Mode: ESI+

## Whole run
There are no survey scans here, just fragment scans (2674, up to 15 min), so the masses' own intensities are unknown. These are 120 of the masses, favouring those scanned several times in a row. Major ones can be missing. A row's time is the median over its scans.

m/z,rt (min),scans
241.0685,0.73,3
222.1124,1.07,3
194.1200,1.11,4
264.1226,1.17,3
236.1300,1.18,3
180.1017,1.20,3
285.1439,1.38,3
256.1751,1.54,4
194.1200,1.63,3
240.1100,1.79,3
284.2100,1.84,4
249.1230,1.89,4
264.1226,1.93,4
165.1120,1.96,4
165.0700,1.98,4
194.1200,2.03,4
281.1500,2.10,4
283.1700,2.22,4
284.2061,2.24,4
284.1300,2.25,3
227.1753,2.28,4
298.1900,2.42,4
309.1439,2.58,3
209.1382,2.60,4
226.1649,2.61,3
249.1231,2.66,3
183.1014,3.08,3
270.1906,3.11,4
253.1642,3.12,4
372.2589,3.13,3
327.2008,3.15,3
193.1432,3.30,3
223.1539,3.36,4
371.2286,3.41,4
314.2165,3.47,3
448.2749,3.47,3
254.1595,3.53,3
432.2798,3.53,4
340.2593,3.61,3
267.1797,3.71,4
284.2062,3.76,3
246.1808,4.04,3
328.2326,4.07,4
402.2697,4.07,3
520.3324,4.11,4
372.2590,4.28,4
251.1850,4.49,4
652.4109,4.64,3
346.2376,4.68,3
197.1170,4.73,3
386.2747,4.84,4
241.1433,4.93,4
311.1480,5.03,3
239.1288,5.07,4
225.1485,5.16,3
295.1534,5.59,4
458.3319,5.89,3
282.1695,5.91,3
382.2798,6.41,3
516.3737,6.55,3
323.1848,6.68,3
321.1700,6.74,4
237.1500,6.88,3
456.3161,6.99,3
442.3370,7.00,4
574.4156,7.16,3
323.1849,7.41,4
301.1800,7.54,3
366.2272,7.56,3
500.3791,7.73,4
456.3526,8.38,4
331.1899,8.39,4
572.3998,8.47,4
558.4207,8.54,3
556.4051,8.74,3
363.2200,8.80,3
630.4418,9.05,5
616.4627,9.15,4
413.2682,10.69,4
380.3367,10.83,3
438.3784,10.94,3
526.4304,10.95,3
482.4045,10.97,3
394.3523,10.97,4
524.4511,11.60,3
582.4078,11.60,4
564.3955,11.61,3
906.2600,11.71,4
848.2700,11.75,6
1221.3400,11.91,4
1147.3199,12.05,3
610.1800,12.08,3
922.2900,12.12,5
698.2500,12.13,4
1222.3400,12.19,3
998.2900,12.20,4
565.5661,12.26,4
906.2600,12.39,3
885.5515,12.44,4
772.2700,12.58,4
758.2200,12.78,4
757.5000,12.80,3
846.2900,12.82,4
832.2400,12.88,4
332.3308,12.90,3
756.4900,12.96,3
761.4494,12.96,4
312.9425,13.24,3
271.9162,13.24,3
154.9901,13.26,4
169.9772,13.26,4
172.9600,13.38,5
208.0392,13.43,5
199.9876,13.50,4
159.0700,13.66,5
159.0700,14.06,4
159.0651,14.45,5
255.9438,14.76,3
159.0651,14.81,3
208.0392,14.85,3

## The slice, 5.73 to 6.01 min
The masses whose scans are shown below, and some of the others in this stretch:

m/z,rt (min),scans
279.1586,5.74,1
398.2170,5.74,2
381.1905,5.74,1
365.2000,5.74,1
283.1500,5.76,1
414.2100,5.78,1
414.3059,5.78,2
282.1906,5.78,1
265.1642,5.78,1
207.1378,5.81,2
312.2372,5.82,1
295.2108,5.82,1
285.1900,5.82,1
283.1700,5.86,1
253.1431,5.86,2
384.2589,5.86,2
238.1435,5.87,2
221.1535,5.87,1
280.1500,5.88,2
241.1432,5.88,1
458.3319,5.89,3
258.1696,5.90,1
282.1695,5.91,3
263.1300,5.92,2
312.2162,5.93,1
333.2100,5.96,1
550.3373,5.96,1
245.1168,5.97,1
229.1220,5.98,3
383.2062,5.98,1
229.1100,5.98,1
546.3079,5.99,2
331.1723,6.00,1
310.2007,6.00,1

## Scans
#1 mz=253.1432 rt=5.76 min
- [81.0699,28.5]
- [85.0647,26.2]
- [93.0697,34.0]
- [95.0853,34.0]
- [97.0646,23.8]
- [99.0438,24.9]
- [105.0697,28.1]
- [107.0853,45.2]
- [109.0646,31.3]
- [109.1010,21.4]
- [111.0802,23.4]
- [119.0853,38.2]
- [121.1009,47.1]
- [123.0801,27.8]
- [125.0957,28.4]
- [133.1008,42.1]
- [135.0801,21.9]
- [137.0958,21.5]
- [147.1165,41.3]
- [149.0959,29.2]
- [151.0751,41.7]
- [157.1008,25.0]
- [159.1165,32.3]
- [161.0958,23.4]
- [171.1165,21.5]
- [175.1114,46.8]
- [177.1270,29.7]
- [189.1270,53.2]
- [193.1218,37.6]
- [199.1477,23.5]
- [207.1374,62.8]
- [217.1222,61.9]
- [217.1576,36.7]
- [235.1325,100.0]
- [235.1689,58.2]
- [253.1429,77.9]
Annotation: Ion formula C14H21O4+; adduct and structure open.

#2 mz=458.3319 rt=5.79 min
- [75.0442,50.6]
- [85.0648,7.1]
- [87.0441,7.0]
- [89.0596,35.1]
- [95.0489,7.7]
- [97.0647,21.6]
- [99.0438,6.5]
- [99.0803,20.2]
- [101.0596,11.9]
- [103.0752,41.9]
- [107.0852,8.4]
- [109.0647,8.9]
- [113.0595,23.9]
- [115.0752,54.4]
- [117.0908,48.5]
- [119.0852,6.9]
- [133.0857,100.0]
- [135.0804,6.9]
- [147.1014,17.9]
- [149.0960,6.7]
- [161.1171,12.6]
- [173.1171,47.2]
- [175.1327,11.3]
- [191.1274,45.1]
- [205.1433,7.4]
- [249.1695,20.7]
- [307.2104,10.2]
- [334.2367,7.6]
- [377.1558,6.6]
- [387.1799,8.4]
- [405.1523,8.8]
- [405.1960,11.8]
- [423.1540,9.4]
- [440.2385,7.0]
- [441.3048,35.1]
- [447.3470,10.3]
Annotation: Likely formula C21H44O9 ([M+NH4]+, ion C21H48NO9+).
Candidates for C21H44O9 [M+NH4]+, with the chance of each: CC(CO)OCC(C)OCC(C)OCC(C)OCC(C)OCCOCCOCCO (in silico), p=4%; CC(CO)OCC(C)OCC(C)OCC(C)OCC(C)OCC(C)OCC(O)CO, p=3%; OCCCOCCCOCCCOCCCOCCCOCCCOCC(O)CO (in silico), p=3%; none of these, p=90%

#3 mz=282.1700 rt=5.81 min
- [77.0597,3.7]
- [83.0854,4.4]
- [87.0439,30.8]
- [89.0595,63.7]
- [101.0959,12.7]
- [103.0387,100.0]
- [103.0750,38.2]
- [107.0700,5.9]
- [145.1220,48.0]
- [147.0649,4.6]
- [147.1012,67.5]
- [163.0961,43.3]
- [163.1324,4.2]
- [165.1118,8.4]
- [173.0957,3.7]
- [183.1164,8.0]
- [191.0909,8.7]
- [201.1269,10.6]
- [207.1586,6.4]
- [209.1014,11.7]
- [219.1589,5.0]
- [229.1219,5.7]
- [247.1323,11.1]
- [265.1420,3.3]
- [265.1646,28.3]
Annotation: Likely formula C15H20O4 ([M+NH4]+, ion C15H24NO4+).

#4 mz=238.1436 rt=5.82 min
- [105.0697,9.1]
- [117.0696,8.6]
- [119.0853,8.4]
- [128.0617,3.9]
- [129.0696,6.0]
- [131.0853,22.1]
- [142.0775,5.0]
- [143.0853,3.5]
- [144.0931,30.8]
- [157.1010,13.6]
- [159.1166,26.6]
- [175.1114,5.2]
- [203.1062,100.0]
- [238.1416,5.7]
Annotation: Assigned ions: 203.1062 C13H15O2+, 157.1010 C12H13+, 131.0853 C10H11+. Likely formula C13H16O3 ([M+NH4]+, ion C13H20NO3+).

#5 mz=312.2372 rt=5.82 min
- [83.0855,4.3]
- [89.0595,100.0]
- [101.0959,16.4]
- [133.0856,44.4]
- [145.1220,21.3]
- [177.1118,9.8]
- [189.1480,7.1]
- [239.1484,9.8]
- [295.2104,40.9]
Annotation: Likely 2-[2-[2-[2-(2-butoxyethoxy)ethoxy]ethoxy]ethoxy]ethanol, CCCCOCCOCCOCCOCCOCCO (C14H30O6, [M+NH4]+).
Candidates for C14H30O6 [M+NH4]+, with the chance of each: 2-[2-[2-[2-(2-butoxyethoxy)ethoxy]ethoxy]ethoxy]ethanol, CCCCOCCOCCOCCOCCOCCO, p=73%; none of these, p=27%

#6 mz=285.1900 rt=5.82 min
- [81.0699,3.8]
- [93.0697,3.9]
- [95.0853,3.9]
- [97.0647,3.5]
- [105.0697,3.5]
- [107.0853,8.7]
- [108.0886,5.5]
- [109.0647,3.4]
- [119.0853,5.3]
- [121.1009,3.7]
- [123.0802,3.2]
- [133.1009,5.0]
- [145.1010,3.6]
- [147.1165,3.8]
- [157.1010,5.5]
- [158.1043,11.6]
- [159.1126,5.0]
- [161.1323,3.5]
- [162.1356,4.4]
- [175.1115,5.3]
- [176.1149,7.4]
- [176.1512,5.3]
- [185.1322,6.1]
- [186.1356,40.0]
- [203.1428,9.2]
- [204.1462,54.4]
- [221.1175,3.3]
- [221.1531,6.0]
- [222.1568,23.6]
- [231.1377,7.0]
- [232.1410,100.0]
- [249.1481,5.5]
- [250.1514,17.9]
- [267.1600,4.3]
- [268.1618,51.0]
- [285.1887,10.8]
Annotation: Small ions: 107.0853 C8H11+.

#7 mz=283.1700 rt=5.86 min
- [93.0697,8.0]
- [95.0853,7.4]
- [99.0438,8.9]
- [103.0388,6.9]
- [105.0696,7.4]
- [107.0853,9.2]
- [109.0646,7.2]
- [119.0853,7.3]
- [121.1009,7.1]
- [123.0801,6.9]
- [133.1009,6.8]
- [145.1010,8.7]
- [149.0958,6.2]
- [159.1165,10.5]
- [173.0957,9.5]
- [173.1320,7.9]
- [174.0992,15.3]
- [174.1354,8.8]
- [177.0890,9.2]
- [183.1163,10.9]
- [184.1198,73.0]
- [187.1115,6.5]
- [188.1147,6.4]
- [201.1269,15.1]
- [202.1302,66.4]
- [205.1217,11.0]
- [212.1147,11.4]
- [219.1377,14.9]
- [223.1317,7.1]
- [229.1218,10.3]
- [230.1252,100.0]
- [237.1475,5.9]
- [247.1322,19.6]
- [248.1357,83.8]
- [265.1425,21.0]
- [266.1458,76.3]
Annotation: Ion formula probably C19H23O2+. Possibly formed in the source. Much of the strong signal is not assigned to this ion.

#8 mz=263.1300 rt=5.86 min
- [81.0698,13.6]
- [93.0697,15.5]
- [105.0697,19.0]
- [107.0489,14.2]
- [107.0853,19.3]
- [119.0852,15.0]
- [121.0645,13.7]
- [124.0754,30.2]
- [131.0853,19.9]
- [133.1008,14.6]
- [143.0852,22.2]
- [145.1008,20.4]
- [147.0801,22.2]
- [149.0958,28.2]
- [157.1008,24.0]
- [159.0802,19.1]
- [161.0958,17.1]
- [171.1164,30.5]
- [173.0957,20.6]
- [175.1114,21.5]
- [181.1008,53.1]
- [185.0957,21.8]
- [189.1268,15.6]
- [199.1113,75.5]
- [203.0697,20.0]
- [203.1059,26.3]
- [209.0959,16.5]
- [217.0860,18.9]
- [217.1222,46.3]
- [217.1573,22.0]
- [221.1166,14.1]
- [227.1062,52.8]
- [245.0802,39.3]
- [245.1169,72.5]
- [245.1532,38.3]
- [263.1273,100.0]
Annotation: Ion formula probably C15H19O4+.

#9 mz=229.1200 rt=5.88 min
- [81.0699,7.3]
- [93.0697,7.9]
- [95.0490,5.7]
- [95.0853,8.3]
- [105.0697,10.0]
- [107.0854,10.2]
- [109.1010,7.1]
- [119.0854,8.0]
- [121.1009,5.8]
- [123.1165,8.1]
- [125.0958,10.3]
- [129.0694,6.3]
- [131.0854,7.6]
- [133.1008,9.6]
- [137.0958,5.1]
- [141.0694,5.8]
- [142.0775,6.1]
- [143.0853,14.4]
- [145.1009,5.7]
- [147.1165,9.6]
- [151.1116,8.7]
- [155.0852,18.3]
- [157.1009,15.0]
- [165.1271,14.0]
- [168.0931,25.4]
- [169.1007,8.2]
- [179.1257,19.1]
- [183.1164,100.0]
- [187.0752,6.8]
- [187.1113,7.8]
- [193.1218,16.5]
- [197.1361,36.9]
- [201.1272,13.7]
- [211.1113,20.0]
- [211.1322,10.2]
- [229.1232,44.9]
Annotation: Elutes with scan 3, and the two masses fit one molecule, C15H20O4, as [M+NH4]+ there and [M+H-2H2O]+ here. Going by this scan only: Ion formula C13H18NaO2+; adduct and structure open. This ion alone may not settle the call.

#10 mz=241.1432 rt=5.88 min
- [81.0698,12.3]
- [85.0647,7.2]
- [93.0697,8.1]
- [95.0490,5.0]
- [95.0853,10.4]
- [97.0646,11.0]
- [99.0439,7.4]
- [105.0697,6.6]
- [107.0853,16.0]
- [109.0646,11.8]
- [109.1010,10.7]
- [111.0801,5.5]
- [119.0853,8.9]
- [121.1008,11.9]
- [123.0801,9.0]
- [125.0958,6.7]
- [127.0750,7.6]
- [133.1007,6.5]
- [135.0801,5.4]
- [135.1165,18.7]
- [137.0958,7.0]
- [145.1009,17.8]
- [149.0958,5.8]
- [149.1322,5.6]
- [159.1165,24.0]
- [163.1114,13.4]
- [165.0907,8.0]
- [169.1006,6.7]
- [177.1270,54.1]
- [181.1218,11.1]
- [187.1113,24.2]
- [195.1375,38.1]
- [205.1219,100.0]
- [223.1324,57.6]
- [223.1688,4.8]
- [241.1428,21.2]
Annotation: Ion formula C13H21O4+; adduct and structure open.

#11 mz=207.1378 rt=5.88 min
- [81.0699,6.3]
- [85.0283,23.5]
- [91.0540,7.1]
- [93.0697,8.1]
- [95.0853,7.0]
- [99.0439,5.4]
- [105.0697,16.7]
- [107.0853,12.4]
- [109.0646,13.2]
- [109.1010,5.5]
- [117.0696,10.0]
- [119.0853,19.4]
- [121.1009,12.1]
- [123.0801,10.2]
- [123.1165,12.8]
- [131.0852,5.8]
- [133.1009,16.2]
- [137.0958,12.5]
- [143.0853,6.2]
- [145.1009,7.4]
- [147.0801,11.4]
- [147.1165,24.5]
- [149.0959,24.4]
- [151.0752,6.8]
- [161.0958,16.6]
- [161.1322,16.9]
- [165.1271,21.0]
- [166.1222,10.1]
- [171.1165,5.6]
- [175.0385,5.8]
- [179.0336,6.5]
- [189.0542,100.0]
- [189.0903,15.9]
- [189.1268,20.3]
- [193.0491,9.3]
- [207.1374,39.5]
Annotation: Ion formula C13H19O2+; adduct and structure open.

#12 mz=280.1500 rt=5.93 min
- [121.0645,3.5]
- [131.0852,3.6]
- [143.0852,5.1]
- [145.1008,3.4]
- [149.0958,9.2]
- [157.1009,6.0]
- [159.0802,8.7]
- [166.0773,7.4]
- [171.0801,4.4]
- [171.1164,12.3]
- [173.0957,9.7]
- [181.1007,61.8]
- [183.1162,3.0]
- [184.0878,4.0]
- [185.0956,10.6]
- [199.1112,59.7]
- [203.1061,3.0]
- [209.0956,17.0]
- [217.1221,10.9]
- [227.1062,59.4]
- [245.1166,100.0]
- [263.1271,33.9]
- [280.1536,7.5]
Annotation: No confident match or formula.

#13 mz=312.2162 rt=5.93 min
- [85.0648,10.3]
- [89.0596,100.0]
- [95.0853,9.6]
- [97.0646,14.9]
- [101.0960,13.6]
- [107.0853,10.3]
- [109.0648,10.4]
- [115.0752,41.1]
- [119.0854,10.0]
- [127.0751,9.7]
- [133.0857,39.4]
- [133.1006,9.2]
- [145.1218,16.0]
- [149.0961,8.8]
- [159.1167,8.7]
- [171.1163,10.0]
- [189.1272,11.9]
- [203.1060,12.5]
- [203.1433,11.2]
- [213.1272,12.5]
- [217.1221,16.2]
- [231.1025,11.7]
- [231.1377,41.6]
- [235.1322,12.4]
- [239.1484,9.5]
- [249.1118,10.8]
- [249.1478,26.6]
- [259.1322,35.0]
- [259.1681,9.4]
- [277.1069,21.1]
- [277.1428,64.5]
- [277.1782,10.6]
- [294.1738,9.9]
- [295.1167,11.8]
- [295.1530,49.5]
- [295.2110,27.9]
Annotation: Precursor loses H2O + NH3 to 277.1782. Small ions: 145.1218 C8H17O2+, 115.0752 C6H11O2+, 101.0960 C6H13O+, 97.0646 C6H9O+, 89.0596 C4H9O2+.

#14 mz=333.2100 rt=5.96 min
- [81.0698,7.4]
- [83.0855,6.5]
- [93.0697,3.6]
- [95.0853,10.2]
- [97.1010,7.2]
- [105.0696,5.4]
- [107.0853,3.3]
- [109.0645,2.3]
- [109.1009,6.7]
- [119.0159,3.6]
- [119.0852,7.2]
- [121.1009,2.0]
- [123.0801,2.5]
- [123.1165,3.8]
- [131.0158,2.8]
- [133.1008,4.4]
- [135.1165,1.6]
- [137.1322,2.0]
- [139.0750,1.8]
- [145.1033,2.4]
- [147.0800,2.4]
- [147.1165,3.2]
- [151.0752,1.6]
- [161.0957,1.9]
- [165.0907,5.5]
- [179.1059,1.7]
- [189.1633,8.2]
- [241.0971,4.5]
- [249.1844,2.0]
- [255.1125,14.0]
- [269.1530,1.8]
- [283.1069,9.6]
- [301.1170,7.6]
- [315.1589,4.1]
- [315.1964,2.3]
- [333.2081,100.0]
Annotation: Small ions: 119.0852 C9H11+, 109.1009 C8H13+, 97.1010 C7H13+, 95.0853 C7H11+, 81.0698 C6H9+.

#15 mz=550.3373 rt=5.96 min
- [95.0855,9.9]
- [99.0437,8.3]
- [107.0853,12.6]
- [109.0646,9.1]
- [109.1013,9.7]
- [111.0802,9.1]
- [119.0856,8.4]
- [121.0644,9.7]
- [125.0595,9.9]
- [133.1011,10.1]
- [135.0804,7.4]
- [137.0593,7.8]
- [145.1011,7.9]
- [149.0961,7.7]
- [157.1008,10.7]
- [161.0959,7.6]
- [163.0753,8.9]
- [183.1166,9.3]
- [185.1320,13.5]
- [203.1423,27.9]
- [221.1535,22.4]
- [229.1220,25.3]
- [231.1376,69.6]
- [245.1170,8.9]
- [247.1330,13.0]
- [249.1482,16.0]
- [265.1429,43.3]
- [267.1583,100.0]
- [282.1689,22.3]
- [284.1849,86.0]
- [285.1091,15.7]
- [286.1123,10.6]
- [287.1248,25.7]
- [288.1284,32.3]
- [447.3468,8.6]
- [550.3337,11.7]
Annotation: Small ions: 157.1008 C12H13+, 125.0595 C7H9O2+, 109.1013 C8H13+, 107.0853 C8H11+, 95.0855 C7H11+.

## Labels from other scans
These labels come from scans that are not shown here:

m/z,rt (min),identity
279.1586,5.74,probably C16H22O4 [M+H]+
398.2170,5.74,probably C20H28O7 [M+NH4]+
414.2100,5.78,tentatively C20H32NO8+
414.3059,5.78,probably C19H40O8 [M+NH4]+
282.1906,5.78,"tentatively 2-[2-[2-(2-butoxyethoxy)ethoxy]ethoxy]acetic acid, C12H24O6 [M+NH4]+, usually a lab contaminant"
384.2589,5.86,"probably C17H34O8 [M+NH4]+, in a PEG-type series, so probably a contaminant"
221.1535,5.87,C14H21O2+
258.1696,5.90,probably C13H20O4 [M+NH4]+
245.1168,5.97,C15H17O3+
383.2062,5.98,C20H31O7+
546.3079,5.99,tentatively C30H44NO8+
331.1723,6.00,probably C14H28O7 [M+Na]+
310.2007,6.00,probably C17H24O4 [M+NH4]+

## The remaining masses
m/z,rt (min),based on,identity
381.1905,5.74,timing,probably [M+H]+ of the molecule that gives 398.2170 (C20H28O7)
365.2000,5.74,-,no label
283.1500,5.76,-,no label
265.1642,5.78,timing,"probably [M+H]+ of the molecule that gives 282.1906 (C12H24O6), usually a lab contaminant"
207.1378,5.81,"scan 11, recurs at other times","C13H19O2+ (perhaps background, or a peak's tail)"
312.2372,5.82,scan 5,"likely 2-[2-[2-[2-(2-butoxyethoxy)ethoxy]ethoxy]ethoxy]ethanol, C14H30O6 [M+NH4]+, usually a lab contaminant"
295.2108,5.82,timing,"probably [M+H]+ of the molecule that gives 312.2372 (C14H30O6), usually a lab contaminant"
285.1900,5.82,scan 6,no label
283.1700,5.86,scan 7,tentatively C19H23O2+ (the spectrum may be mixed)
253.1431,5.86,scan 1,C14H21O4+
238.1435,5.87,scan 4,probably C13H16O3 [M+NH4]+
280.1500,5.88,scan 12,no label
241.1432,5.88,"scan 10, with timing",probably [M+H]+ of the molecule that gives 258.1696 (C13H20O4)
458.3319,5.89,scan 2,probably C21H44O9 [M+NH4]+
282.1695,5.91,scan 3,probably C15H20O4 [M+NH4]+
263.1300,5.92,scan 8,tentatively C15H19O4+
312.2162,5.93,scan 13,no label
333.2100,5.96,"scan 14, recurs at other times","no label (perhaps background, or a peak's tail)"
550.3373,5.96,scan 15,no label
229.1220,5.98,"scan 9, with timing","probably C13H18NaO2+, though it may just be [M+H-2H2O]+ of the molecule that gives 282.1695 (C15H20O4)"
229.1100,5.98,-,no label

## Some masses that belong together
- At 5.74 min, 2 masses probably come from one molecule, C20H28O7: 398.2170 [M+NH4]+ and 381.1905 [M+H]+.
- At 5.78 min, 2 masses probably come from one molecule, tentatively 2-[2-[2-(2-butoxyethoxy)ethoxy]ethoxy]acetic acid (C12H24O6), usually a lab contaminant: 282.1906 [M+NH4]+ and 265.1642 [M+H]+.
- At 5.82 min, 2 masses probably come from one molecule, likely 2-[2-[2-[2-(2-butoxyethoxy)ethoxy]ethoxy]ethoxy]ethanol (C14H30O6), usually a lab contaminant: 312.2372 [M+NH4]+ and 295.2108 [M+H]+.
- At 5.90 min, 2 masses probably come from one molecule, C13H20O4: 258.1696 [M+NH4]+ and 241.1432 [M+H]+.